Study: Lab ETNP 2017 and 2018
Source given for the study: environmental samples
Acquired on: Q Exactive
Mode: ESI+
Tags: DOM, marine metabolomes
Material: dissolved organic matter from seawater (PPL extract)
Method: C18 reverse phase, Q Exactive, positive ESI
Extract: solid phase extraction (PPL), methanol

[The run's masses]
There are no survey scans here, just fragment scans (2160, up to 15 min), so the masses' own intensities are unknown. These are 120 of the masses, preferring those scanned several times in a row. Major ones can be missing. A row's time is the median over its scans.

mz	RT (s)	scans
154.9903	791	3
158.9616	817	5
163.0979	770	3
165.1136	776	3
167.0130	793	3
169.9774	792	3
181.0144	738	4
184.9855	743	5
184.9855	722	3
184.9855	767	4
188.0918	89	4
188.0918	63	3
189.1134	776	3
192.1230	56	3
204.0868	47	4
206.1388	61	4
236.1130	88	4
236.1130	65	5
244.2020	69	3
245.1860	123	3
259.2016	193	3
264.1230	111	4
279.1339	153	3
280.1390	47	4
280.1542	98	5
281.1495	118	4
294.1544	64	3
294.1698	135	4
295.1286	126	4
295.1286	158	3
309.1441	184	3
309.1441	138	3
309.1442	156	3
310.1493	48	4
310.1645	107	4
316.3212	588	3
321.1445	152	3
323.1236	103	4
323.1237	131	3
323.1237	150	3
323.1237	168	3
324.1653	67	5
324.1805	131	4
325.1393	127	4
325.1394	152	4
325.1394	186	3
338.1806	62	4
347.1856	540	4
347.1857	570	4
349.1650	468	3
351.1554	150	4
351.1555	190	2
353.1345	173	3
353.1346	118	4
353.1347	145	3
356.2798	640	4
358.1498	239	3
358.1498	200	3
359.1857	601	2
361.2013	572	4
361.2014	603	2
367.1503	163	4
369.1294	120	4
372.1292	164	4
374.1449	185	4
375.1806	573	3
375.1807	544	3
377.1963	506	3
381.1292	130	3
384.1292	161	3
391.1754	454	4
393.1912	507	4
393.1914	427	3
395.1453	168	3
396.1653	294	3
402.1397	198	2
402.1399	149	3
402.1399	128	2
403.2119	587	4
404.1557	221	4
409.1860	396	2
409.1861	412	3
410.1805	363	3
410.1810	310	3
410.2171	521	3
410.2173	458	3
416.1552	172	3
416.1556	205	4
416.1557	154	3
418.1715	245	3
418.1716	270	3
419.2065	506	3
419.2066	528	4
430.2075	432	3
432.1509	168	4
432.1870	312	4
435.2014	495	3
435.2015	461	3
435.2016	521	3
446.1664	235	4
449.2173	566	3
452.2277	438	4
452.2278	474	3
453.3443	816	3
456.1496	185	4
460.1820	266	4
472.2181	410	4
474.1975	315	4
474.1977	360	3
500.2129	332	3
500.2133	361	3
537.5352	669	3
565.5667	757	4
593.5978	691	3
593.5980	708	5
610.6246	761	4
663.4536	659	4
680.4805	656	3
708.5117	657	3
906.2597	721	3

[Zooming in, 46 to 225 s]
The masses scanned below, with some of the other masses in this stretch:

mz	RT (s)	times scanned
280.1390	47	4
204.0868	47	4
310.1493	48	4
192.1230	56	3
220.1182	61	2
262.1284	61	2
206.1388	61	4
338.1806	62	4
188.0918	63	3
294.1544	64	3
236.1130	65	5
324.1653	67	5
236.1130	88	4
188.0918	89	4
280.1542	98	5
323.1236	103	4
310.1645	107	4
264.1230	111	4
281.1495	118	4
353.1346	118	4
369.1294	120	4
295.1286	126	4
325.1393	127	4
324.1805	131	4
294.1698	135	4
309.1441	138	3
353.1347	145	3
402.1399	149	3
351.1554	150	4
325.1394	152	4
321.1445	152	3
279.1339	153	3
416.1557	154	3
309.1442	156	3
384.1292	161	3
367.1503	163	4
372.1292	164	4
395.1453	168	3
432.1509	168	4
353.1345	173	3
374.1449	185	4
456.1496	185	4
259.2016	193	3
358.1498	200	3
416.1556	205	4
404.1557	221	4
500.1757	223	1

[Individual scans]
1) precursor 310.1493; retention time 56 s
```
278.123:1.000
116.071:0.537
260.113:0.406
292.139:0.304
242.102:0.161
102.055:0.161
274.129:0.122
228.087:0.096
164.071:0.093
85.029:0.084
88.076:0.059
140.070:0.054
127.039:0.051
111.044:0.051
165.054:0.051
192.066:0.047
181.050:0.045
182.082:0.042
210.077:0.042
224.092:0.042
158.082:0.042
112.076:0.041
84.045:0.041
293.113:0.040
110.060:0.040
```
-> Ion formula C12H24NO8+; adduct and structure open.
Peak formulas, by exact mass:
  84.045 C4H6NO+
  85.029 C4H5O2+
  88.076 C4H10NO+
  102.055 C4H8NO2+
  110.060 C6H8NO+
  111.044 C6H7O2+
  112.076 C6H10NO+ (loss of C6H14O7)
  116.071 C5H10NO2+ (loss of C7H14O6)
  127.039 C6H7O3+
  140.070 C7H10NO2+
  158.082 C7H12NO3+ (loss of C5H12O5)
  164.071 C9H10NO2+
  165.054 C9H9O3+
  181.050 C9H9O4+
  182.082 C9H12NO3+
  192.066 C10H10NO3+
  210.077 C10H12NO4+
  224.092 C11H14NO4+
  228.087 C10H14NO5+
  242.102 C11H16NO5+
  260.113 C11H18NO6+
  274.129 C12H20NO6+ (loss of 2 H2O)
  278.123 C11H20NO7+ (loss of CH4O)
  292.139 C12H22NO7+ (loss of H2O)

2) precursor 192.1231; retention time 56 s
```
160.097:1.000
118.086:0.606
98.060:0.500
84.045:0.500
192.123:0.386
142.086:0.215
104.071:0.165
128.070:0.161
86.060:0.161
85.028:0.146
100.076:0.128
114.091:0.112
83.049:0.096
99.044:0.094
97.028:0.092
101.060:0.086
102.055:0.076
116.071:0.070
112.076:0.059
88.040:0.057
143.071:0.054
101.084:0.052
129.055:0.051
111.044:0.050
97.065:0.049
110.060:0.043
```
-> Ion formula C8H18NO4+; adduct and structure open.
Peak formulas, by exact mass:
  83.049 C5H7O+
  84.045 C4H6NO+
  85.028 C4H5O2+
  86.060 C4H8NO+ (loss of C4H10O3)
  88.040 C3H6NO2+ (loss of C5H12O2)
  97.028 C5H5O2+
  97.065 C6H9O+
  98.060 C5H8NO+
  99.044 C5H7O2+
  100.076 C5H10NO+ (loss of C3H8O3)
  101.060 C5H9O2+ (loss of C3H9NO2)
  102.055 C4H8NO2+ (loss of C4H10O2)
  104.071 C4H10NO2+ (loss of C4H8O2)
  110.060 C6H8NO+
  111.044 C6H7O2+
  112.076 C6H10NO+
  114.091 C6H12NO+ (loss of C2H6O3)
  116.071 C5H10NO2+ (loss of C3H8O2)
  118.086 C5H12NO2+ (loss of C3H6O2)
  128.070 C6H10NO2+
  129.055 C6H9O3+
  142.086 C7H12NO2+
  143.071 C7H11O3+
  160.097 C7H14NO3+ (loss of CH4O)
  192.123 precursor

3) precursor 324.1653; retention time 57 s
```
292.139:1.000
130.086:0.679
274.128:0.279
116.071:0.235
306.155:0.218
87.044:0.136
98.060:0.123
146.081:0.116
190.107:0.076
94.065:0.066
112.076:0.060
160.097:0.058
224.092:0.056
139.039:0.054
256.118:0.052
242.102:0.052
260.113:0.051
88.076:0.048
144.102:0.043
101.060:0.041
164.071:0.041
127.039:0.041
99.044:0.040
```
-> Ion formula C13H26NO8+; adduct and structure open.
Peak formulas, by exact mass:
  87.044 C4H7O2+
  88.076 C4H10NO+
  94.065 C6H8N+
  98.060 C5H8NO+
  99.044 C5H7O2+
  101.060 C5H9O2+
  112.076 C6H10NO+
  116.071 C5H10NO2+
  127.039 C6H7O3+
  130.086 C6H12NO2+ (loss of C7H14O6)
  139.039 C7H7O3+
  144.102 C7H14NO2+ (loss of C6H12O6)
  146.081 C6H12NO3+ (loss of C7H14O5)
  160.097 C7H14NO3+ (loss of C6H12O5)
  164.071 C9H10NO2+
  190.107 C8H16NO4+ (loss of C5H10O4)
  224.092 C11H14NO4+
  242.102 C11H16NO5+
  256.118 C12H18NO5+
  260.113 C11H18NO6+
  274.128 C12H20NO6+
  292.139 C12H22NO7+ (loss of CH4O)
  306.155 C13H24NO7+ (loss of H2O)

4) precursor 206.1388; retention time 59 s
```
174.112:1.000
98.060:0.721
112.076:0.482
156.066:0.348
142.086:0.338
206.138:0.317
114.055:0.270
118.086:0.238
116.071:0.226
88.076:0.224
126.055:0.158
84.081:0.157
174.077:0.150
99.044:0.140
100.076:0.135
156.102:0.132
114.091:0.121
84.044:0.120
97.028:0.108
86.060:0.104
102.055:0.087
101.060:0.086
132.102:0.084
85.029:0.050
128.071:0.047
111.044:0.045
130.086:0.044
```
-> Ion formula C9H20NO4+; adduct and structure open.
Peak formulas, by exact mass:
  84.044 C4H6NO+
  84.081 C5H10N+ (loss of C4H10O4)
  85.029 C4H5O2+
  86.060 C4H8NO+ (loss of C5H12O3)
  88.076 C4H10NO+ (loss of C5H10O3)
  97.028 C5H5O2+
  98.060 C5H8NO+
  99.044 C5H7O2+
  100.076 C5H10NO+ (loss of C4H10O3)
  101.060 C5H9O2+ (loss of C4H11NO2)
  102.055 C4H8NO2+ (loss of C5H12O2)
  111.044 C6H7O2+
  112.076 C6H10NO+
  114.091 C6H12NO+ (loss of C3H8O3)
  116.071 C5H10NO2+ (loss of C4H10O2)
  118.086 C5H12NO2+ (loss of C4H8O2)
  126.055 C6H8NO2+
  128.071 C6H10NO2+
  130.086 C6H12NO2+ (loss of C3H8O2)
  132.102 C6H14NO2+ (loss of C3H6O2)
  142.086 C7H12NO2+
  156.102 C8H14NO2+
  174.112 C8H16NO3+ (loss of CH4O)
  206.138 precursor

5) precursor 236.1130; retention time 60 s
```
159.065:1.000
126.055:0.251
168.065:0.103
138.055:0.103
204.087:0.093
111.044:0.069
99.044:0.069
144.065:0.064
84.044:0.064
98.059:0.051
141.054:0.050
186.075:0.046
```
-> Ion C9H18NO6+, likely [M+H]+ of C9H17NO6; structure open.
Peak formulas, by exact mass:
  84.044 C4H6NO+ (loss of C5H12O5)
  98.059 C5H8NO+ (loss of C4H10O5)
  99.044 C5H7O2+ (loss of C4H11NO4)
  111.044 C6H7O2+
  126.055 C6H8NO2+
  138.055 C7H8NO2+
  141.054 C7H9O3+
  144.065 C6H10NO3+ (loss of C3H8O3)
  159.065 C7H11O4+ (loss of C2H7NO2)
  168.065 C8H10NO3+
  186.075 C8H12NO4+
  204.087 C8H14NO5+ (loss of CH4O)

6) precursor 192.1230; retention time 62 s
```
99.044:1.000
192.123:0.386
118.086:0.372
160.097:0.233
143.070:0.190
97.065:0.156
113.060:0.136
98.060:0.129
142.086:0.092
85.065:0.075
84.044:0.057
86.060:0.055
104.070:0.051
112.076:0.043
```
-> Ion formula C8H18NO4+; adduct and structure open.
Peak formulas, by exact mass:
  84.044 C4H6NO+
  85.065 C5H9O+ (loss of C3H9NO3)
  86.060 C4H8NO+ (loss of C4H10O3)
  97.065 C6H9O+
  98.060 C5H8NO+
  99.044 C5H7O2+
  104.070 C4H10NO2+ (loss of C4H8O2)
  112.076 C6H10NO+
  113.060 C6H9O2+
  118.086 C5H12NO2+ (loss of C3H6O2)
  142.086 C7H12NO2+
  143.070 C7H11O3+
  160.097 C7H14NO3+ (loss of CH4O)
  192.123 precursor

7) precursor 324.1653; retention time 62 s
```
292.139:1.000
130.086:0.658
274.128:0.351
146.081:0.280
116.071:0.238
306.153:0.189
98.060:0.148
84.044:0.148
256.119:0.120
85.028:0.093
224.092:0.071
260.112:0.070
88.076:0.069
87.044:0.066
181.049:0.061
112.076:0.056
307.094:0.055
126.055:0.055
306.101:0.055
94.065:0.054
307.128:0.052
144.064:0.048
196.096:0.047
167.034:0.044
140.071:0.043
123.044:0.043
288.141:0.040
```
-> Ion formula C13H26NO8+; adduct and structure open.
Peak formulas, by exact mass:
  84.044 C4H6NO+
  85.028 C4H5O2+
  87.044 C4H7O2+
  88.076 C4H10NO+
  94.065 C6H8N+
  98.060 C5H8NO+
  112.076 C6H10NO+
  116.071 C5H10NO2+
  123.044 C7H7O2+
  126.055 C6H8NO2+
  130.086 C6H12NO2+ (loss of C7H14O6)
  140.071 C7H10NO2+
  146.081 C6H12NO3+ (loss of C7H14O5)
  167.034 C8H7O4+
  196.096 C10H14NO3+
  224.092 C11H14NO4+
  256.119 C12H18NO5+
  274.128 C12H20NO6+
  292.139 C12H22NO7+ (loss of CH4O)

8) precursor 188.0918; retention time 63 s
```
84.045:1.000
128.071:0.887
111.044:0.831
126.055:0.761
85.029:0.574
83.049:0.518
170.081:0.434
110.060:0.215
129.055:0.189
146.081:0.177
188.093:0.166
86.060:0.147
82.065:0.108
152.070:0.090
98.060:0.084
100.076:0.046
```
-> Ion formula C8H14NO4+; adduct and structure open. May be an in-source fragment.
Peak formulas, by exact mass:
  82.065 C5H8N+ (loss of C3H6O4)
  83.049 C5H7O+ (loss of C3H7NO3)
  84.045 C4H6NO+ (loss of C4H8O3)
  85.029 C4H5O2+ (loss of C4H9NO2)
  86.060 C4H8NO+ (loss of C4H6O3)
  98.060 C5H8NO+ (loss of C3H6O3)
  100.076 C5H10NO+ (loss of C3H4O3)
  110.060 C6H8NO+ (loss of C2H6O3)
  111.044 C6H7O2+ (loss of C2H7NO2)
  126.055 C6H8NO2+ (loss of C2H6O2)
  128.071 C6H10NO2+ (loss of C2H4O2)
  129.055 C6H9O3+ (loss of C2H5NO)
  146.081 C6H12NO3+ (loss of C2H2O)
  152.070 C8H10NO2+ (loss of 2 H2O)
  170.081 C8H12NO3+ (loss of H2O)
  188.093 precursor

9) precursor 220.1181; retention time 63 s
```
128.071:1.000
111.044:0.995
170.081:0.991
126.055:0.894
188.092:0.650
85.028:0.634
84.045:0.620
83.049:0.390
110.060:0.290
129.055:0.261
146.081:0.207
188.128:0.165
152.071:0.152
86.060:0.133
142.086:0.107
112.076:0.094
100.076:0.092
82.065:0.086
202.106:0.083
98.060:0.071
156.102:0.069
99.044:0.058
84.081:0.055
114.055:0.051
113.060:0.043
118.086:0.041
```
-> Ion C9H18NO5+, likely [M+H]+ of C9H17NO5; structure open.
Peak formulas, by exact mass:
  82.065 C5H8N+ (loss of C4H10O5)
  83.049 C5H7O+ (loss of C4H11NO4)
  84.045 C4H6NO+ (loss of C5H12O4)
  84.081 C5H10N+ (loss of C4H8O5)
  85.028 C4H5O2+ (loss of C5H13NO3)
  86.060 C4H8NO+ (loss of C5H10O4)
  98.060 C5H8NO+ (loss of C4H10O4)
  99.044 C5H7O2+ (loss of C4H11NO3)
  100.076 C5H10NO+ (loss of C4H8O4)
  110.060 C6H8NO+
  111.044 C6H7O2+
  112.076 C6H10NO+ (loss of C3H8O4)
  113.060 C6H9O2+ (loss of C3H9NO3)
  114.055 C5H8NO2+ (loss of C4H10O3)
  118.086 C5H12NO2+ (loss of C4H6O3)
  126.055 C6H8NO2+
  128.071 C6H10NO2+ (loss of C3H8O3)
  129.055 C6H9O3+ (loss of C3H9NO2)
  142.086 C7H12NO2+ (loss of C2H6O3)
  146.081 C6H12NO3+ (loss of C3H6O2)
  152.071 C8H10NO2+
  156.102 C8H14NO2+ (loss of CH2O2 + H2O)
  170.081 C8H12NO3+
  188.092 C8H14NO4+ (loss of CH4O)

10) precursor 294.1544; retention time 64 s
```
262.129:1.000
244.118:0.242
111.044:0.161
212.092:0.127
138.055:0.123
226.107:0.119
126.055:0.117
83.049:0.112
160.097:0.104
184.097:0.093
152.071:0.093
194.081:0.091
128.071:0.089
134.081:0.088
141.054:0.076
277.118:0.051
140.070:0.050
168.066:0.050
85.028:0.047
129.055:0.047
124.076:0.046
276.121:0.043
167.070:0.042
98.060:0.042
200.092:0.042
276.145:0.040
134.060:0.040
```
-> Ion formula C12H24NO7+; adduct and structure open. Likely class: Organooxygen compounds.
Peak formulas, by exact mass:
  83.049 C5H7O+
  85.028 C4H5O2+
  98.060 C5H8NO+ (loss of C7H16O6)
  111.044 C6H7O2+
  124.076 C7H10NO+
  126.055 C6H8NO2+
  128.071 C6H10NO2+ (loss of C6H14O5)
  129.055 C6H9O3+ (loss of C6H15NO4)
  134.060 C8H8NO+
  134.081 C5H12NO3+ (loss of C7H12O4)
  138.055 C7H8NO2+
  140.070 C7H10NO2+
  141.054 C7H9O3+
  152.071 C8H10NO2+
  160.097 C7H14NO3+ (loss of C5H10O4)
  167.070 C9H11O3+
  184.097 C9H14NO3+
  194.081 C10H12NO3+
  200.092 C9H14NO4+
  212.092 C10H14NO4+
  226.107 C11H16NO4+
  244.118 C11H18NO5+
  262.129 C11H20NO6+ (loss of CH4O)
  276.145 C12H22NO6+ (loss of H2O)

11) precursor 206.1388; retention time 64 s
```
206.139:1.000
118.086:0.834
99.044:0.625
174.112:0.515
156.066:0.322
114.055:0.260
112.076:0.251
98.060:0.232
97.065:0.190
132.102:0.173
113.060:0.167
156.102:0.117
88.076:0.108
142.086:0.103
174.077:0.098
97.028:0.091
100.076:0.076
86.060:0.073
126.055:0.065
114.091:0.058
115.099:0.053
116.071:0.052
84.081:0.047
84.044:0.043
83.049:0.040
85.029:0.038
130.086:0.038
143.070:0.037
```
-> Ion formula C9H20NO4+; adduct and structure open.
Peak formulas, by exact mass:
  83.049 C5H7O+
  84.044 C4H6NO+
  84.081 C5H10N+ (loss of C4H10O4)
  85.029 C4H5O2+
  86.060 C4H8NO+ (loss of C5H12O3)
  88.076 C4H10NO+ (loss of C5H10O3)
  97.028 C5H5O2+
  97.065 C6H9O+
  98.060 C5H8NO+
  99.044 C5H7O2+
  100.076 C5H10NO+ (loss of C4H10O3)
  112.076 C6H10NO+
  113.060 C6H9O2+
  114.091 C6H12NO+ (loss of C3H8O3)
  116.071 C5H10NO2+ (loss of C4H10O2)
  118.086 C5H12NO2+ (loss of C4H8O2)
  126.055 C6H8NO2+
  130.086 C6H12NO2+ (loss of C3H8O2)
  132.102 C6H14NO2+ (loss of C3H6O2)
  142.086 C7H12NO2+
  143.070 C7H11O3+
  156.102 C8H14NO2+
  174.112 C8H16NO3+ (loss of CH4O)
  206.139 precursor

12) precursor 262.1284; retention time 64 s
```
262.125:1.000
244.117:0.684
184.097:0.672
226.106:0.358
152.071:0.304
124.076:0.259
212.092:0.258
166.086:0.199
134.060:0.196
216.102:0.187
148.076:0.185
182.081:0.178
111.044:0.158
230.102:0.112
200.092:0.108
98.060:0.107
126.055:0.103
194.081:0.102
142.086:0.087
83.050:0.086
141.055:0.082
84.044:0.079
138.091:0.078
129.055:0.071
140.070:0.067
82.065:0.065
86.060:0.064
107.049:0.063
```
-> Ion formula probably C11H20NO6+.
Peak formulas, by exact mass:
  82.065 C5H8N+ (loss of C6H12O6)
  83.050 C5H7O+ (loss of C6H13NO5)
  84.044 C4H6NO+ (loss of C7H14O5)
  86.060 C4H8NO+ (loss of C7H12O5)
  98.060 C5H8NO+ (loss of C6H12O5)
  107.049 C7H7O+
  111.044 C6H7O2+ (loss of C5H13NO4)
  124.076 C7H10NO+ (loss of C4H10O5)
  126.055 C6H8NO2+ (loss of C5H12O4)
  129.055 C6H9O3+ (loss of C5H11NO3)
  134.060 C8H8NO+
  138.091 C8H12NO+ (loss of C3H8O5)
  140.070 C7H10NO2+ (loss of C4H10O4)
  141.055 C7H9O3+ (loss of C4H11NO3)
  142.086 C7H12NO2+ (loss of C4H8O4)
  148.076 C9H10NO+
  152.071 C8H10NO2+
  166.086 C9H12NO2+
  182.081 C9H12NO3+
  184.097 C9H14NO3+ (loss of C2H6O3)
  194.081 C10H12NO3+
  200.092 C9H14NO4+ (loss of C2H6O2)
  212.092 C10H14NO4+
  226.106 C11H16NO4+ (loss of 2 H2O)
  230.102 C10H16NO5+ (loss of CH4O)
  244.117 C11H18NO5+ (loss of H2O)
  262.125 precursor

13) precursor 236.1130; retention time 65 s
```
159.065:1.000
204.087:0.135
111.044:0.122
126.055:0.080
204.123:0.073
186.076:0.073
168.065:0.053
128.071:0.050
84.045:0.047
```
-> Ion C9H18NO6+, likely [M+H]+ of C9H17NO6; structure open.
Peak formulas, by exact mass:
  84.045 C4H6NO+ (loss of C5H12O5)
  111.044 C6H7O2+
  126.055 C6H8NO2+
  128.071 C6H10NO2+ (loss of C3H8O4)
  159.065 C7H11O4+ (loss of C2H7NO2)
  168.065 C8H10NO3+
  186.076 C8H12NO4+
  204.087 C8H14NO5+ (loss of CH4O)

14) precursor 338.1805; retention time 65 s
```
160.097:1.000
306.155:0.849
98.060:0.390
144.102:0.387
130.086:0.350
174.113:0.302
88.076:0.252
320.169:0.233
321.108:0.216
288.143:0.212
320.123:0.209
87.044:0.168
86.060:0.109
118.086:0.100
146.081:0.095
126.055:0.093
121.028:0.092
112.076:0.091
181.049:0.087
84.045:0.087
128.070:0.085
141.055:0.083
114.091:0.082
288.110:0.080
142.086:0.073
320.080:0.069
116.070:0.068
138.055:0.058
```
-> Ion formula C14H28NO8+; adduct and structure open. Likely class: Organooxygen compounds.
Peak formulas, by exact mass:
  84.045 C4H6NO+
  86.060 C4H8NO+
  87.044 C4H7O2+
  88.076 C4H10NO+
  98.060 C5H8NO+
  112.076 C6H10NO+
  114.091 C6H12NO+
  116.070 C5H10NO2+
  118.086 C5H12NO2+
  121.028 C7H5O2+
  126.055 C6H8NO2+
  128.070 C6H10NO2+
  130.086 C6H12NO2+
  138.055 C7H8NO2+
  141.055 C7H9O3+
  142.086 C7H12NO2+ (loss of C7H16O6)
  144.102 C7H14NO2+ (loss of C7H14O6)
  146.081 C6H12NO3+ (loss of C8H16O5)
  160.097 C7H14NO3+ (loss of C7H14O5)
  174.113 C8H16NO3+ (loss of C6H12O5)
  181.049 C9H9O4+
  288.143 C13H22NO6+
  306.155 C13H24NO7+ (loss of CH4O)
  320.169 C14H26NO7+ (loss of H2O)

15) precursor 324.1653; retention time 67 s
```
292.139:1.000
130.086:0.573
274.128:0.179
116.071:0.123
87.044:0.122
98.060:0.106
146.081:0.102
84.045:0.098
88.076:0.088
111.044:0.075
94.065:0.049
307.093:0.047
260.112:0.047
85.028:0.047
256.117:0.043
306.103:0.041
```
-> Ion C13H26NO8+, likely [M+H]+ of C13H25NO8; structure open. Likely class: Organooxygen compounds.
Peak formulas, by exact mass:
  84.045 C4H6NO+
  85.028 C4H5O2+
  87.044 C4H7O2+
  88.076 C4H10NO+
  94.065 C6H8N+
  98.060 C5H8NO+
  111.044 C6H7O2+
  116.071 C5H10NO2+
  130.086 C6H12NO2+ (loss of C7H14O6)
  146.081 C6H12NO3+ (loss of C7H14O5)
  256.117 C12H18NO5+
  260.112 C11H18NO6+
  274.128 C12H20NO6+
  292.139 C12H22NO7+ (loss of CH4O)

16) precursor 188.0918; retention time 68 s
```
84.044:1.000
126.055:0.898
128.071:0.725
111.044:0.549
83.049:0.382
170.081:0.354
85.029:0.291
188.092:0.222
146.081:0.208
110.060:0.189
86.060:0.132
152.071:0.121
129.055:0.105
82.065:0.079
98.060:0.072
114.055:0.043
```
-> Ion formula C8H14NO4+; adduct and structure open.
Peak formulas, by exact mass:
  82.065 C5H8N+ (loss of C3H6O4)
  83.049 C5H7O+ (loss of C3H7NO3)
  84.044 C4H6NO+ (loss of C4H8O3)
  85.029 C4H5O2+ (loss of C4H9NO2)
  86.060 C4H8NO+ (loss of C4H6O3)
  98.060 C5H8NO+ (loss of C3H6O3)
  110.060 C6H8NO+ (loss of C2H6O3)
  111.044 C6H7O2+ (loss of C2H7NO2)
  114.055 C5H8NO2+ (loss of C3H6O2)
  126.055 C6H8NO2+ (loss of C2H6O2)
  128.071 C6H10NO2+ (loss of C2H4O2)
  129.055 C6H9O3+ (loss of C2H5NO)
  146.081 C6H12NO3+ (loss of C2H2O)
  152.071 C8H10NO2+ (loss of 2 H2O)
  170.081 C8H12NO3+ (loss of H2O)
  188.092 precursor

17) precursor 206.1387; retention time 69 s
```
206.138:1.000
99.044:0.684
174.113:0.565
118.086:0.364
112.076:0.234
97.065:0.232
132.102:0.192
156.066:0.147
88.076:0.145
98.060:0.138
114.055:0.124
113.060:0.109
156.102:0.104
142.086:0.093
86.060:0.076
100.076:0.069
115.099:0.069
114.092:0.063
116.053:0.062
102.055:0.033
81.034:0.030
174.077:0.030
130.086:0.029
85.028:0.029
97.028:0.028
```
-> Ion formula C9H20NO4+; adduct and structure open.
Peak formulas, by exact mass:
  81.034 C5H5O+
  85.028 C4H5O2+
  86.060 C4H8NO+ (loss of C5H12O3)
  88.076 C4H10NO+ (loss of C5H10O3)
  97.028 C5H5O2+
  97.065 C6H9O+
  98.060 C5H8NO+
  99.044 C5H7O2+
  100.076 C5H10NO+ (loss of C4H10O3)
  102.055 C4H8NO2+ (loss of C5H12O2)
  112.076 C6H10NO+
  113.060 C6H9O2+
  114.092 C6H12NO+ (loss of C3H8O3)
  118.086 C5H12NO2+ (loss of C4H8O2)
  130.086 C6H12NO2+ (loss of C3H8O2)
  132.102 C6H14NO2+ (loss of C3H6O2)
  142.086 C7H12NO2+
  156.102 C8H14NO2+
  174.113 C8H16NO3+ (loss of CH4O)
  206.138 precursor

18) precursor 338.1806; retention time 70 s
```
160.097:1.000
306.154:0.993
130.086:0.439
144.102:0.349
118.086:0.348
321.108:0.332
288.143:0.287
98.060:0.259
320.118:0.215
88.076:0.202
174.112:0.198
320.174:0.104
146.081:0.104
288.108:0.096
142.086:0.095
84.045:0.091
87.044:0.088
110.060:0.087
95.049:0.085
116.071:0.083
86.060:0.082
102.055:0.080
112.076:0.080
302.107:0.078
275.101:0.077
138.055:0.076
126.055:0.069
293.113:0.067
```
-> Ion formula C14H28NO8+; adduct and structure open. Likely class: Organooxygen compounds.
Peak formulas, by exact mass:
  84.045 C4H6NO+
  86.060 C4H8NO+
  87.044 C4H7O2+
  88.076 C4H10NO+
  95.049 C6H7O+
  98.060 C5H8NO+
  102.055 C4H8NO2+
  110.060 C6H8NO+
  112.076 C6H10NO+
  116.071 C5H10NO2+
  118.086 C5H12NO2+
  126.055 C6H8NO2+
  130.086 C6H12NO2+
  138.055 C7H8NO2+
  142.086 C7H12NO2+ (loss of C7H16O6)
  144.102 C7H14NO2+ (loss of C7H14O6)
  146.081 C6H12NO3+ (loss of C8H16O5)
  160.097 C7H14NO3+ (loss of C7H14O5)
  174.112 C8H16NO3+ (loss of C6H12O5)
  288.143 C13H22NO6+
  306.154 C13H24NO7+ (loss of CH4O)

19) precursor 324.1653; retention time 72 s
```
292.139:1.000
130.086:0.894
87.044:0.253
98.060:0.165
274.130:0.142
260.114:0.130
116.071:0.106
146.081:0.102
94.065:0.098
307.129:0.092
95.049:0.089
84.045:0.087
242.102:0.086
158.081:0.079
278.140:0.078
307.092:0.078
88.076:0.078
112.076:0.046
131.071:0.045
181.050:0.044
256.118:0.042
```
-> Ion C13H26NO8+, likely [M+H]+ of C13H25NO8; structure open.
Peak formulas, by exact mass:
  84.045 C4H6NO+
  87.044 C4H7O2+
  88.076 C4H10NO+
  94.065 C6H8N+
  95.049 C6H7O+
  98.060 C5H8NO+
  112.076 C6H10NO+
  116.071 C5H10NO2+
  130.086 C6H12NO2+ (loss of C7H14O6)
  131.071 C6H11O3+ (loss of C7H15NO5)
  146.081 C6H12NO3+ (loss of C7H14O5)
  158.081 C7H12NO3+ (loss of C6H14O5)
  242.102 C11H16NO5+
  256.118 C12H18NO5+
  260.114 C11H18NO6+
  292.139 C12H22NO7+ (loss of CH4O)

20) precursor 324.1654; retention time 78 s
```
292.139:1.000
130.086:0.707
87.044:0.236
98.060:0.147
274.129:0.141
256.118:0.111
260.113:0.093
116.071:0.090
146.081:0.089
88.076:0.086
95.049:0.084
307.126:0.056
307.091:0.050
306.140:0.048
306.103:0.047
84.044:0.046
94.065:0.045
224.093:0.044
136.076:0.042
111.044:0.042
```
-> Ion C13H26NO8+, likely [M+H]+ of C13H25NO8; structure open.
Peak formulas, by exact mass:
  84.044 C4H6NO+
  87.044 C4H7O2+
  88.076 C4H10NO+
  94.065 C6H8N+
  95.049 C6H7O+
  98.060 C5H8NO+
  111.044 C6H7O2+
  116.071 C5H10NO2+
  130.086 C6H12NO2+ (loss of C7H14O6)
  136.076 C8H10NO+
  146.081 C6H12NO3+ (loss of C7H14O5)
  256.118 C12H18NO5+
  260.113 C11H18NO6+
  274.129 C12H20NO6+
  292.139 C12H22NO7+ (loss of CH4O)

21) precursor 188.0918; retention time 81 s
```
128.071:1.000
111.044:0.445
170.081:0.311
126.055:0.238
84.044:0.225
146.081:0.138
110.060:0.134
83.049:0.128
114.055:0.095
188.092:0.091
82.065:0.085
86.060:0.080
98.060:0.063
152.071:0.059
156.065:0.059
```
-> Ion formula C8H14NO4+; adduct and structure open. May be an in-source fragment.
Peak formulas, by exact mass:
  82.065 C5H8N+ (loss of C3H6O4)
  83.049 C5H7O+ (loss of C3H7NO3)
  84.044 C4H6NO+ (loss of C4H8O3)
  86.060 C4H8NO+ (loss of C4H6O3)
  98.060 C5H8NO+ (loss of C3H6O3)
  110.060 C6H8NO+ (loss of C2H6O3)
  111.044 C6H7O2+ (loss of C2H7NO2)
  114.055 C5H8NO2+ (loss of C3H6O2)
  126.055 C6H8NO2+ (loss of C2H6O2)
  128.071 C6H10NO2+ (loss of C2H4O2)
  146.081 C6H12NO3+ (loss of C2H2O)
  152.071 C8H10NO2+ (loss of 2 H2O)
  156.065 C7H10NO3+ (loss of CH4O)
  170.081 C8H12NO3+ (loss of H2O)
  188.092 precursor

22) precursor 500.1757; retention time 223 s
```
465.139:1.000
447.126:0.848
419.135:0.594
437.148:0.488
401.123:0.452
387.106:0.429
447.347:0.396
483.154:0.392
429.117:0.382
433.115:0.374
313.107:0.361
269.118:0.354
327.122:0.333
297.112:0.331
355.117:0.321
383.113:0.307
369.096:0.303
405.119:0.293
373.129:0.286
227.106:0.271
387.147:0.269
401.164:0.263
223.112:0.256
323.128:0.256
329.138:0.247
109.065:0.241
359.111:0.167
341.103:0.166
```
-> Ion formula probably C22H30NO12+.
Peak formulas, by exact mass:
  109.065 C7H9O+
  223.112 C16H15O+
  227.106 C15H15O2+
  269.118 C17H17O3+
  323.128 C20H19O4+
  327.122 C19H19O5+
  329.138 C19H21O5+ (loss of C3H9NO7)
  341.103 C19H17O6+
  355.117 C20H19O6+
  359.111 C19H19O7+
  369.096 C20H17O7+
  373.129 C20H21O7+
  383.113 C21H19O7+
  387.106 C20H19O8+
  401.123 C21H21O8+
  405.119 C20H21O9+
  419.135 C21H23O9+
  429.117 C22H21O9+
  465.139 C22H25O11+ (loss of H2O + NH3)

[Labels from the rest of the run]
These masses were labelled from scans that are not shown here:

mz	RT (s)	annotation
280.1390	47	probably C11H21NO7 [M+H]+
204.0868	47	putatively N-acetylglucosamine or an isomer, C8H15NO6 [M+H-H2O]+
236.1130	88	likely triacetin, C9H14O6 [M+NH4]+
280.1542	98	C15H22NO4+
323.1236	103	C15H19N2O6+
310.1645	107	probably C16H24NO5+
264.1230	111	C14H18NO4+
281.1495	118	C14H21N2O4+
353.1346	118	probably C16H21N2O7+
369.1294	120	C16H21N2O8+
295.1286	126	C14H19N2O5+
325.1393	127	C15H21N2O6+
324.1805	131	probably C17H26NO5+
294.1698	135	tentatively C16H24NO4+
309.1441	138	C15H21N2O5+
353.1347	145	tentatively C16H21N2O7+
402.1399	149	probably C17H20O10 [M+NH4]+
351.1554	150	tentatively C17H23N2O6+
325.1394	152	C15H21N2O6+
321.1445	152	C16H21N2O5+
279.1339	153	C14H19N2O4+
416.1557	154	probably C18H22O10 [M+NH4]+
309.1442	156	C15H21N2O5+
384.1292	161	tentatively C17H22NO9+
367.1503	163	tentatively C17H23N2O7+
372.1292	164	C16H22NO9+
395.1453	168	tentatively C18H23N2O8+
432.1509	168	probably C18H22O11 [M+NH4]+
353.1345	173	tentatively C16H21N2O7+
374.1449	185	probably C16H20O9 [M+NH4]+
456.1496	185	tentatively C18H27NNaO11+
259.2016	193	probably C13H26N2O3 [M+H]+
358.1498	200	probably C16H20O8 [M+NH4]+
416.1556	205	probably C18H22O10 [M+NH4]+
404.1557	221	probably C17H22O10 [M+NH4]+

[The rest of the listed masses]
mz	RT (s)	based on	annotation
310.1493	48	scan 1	C12H24NO8+
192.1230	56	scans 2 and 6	C8H18NO4+
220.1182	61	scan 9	probably C9H17NO5 [M+H]+
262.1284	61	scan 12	tentatively C11H20NO6+
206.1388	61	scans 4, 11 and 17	C9H20NO4+
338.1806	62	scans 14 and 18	C14H28NO8+
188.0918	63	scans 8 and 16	C8H14NO4+
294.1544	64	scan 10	C12H24NO7+
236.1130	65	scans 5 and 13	probably C9H17NO6 [M+H]+
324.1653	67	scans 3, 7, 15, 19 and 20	probably C13H25NO8 [M+H]+
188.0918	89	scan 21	C8H14NO4+
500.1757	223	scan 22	tentatively C22H30NO12+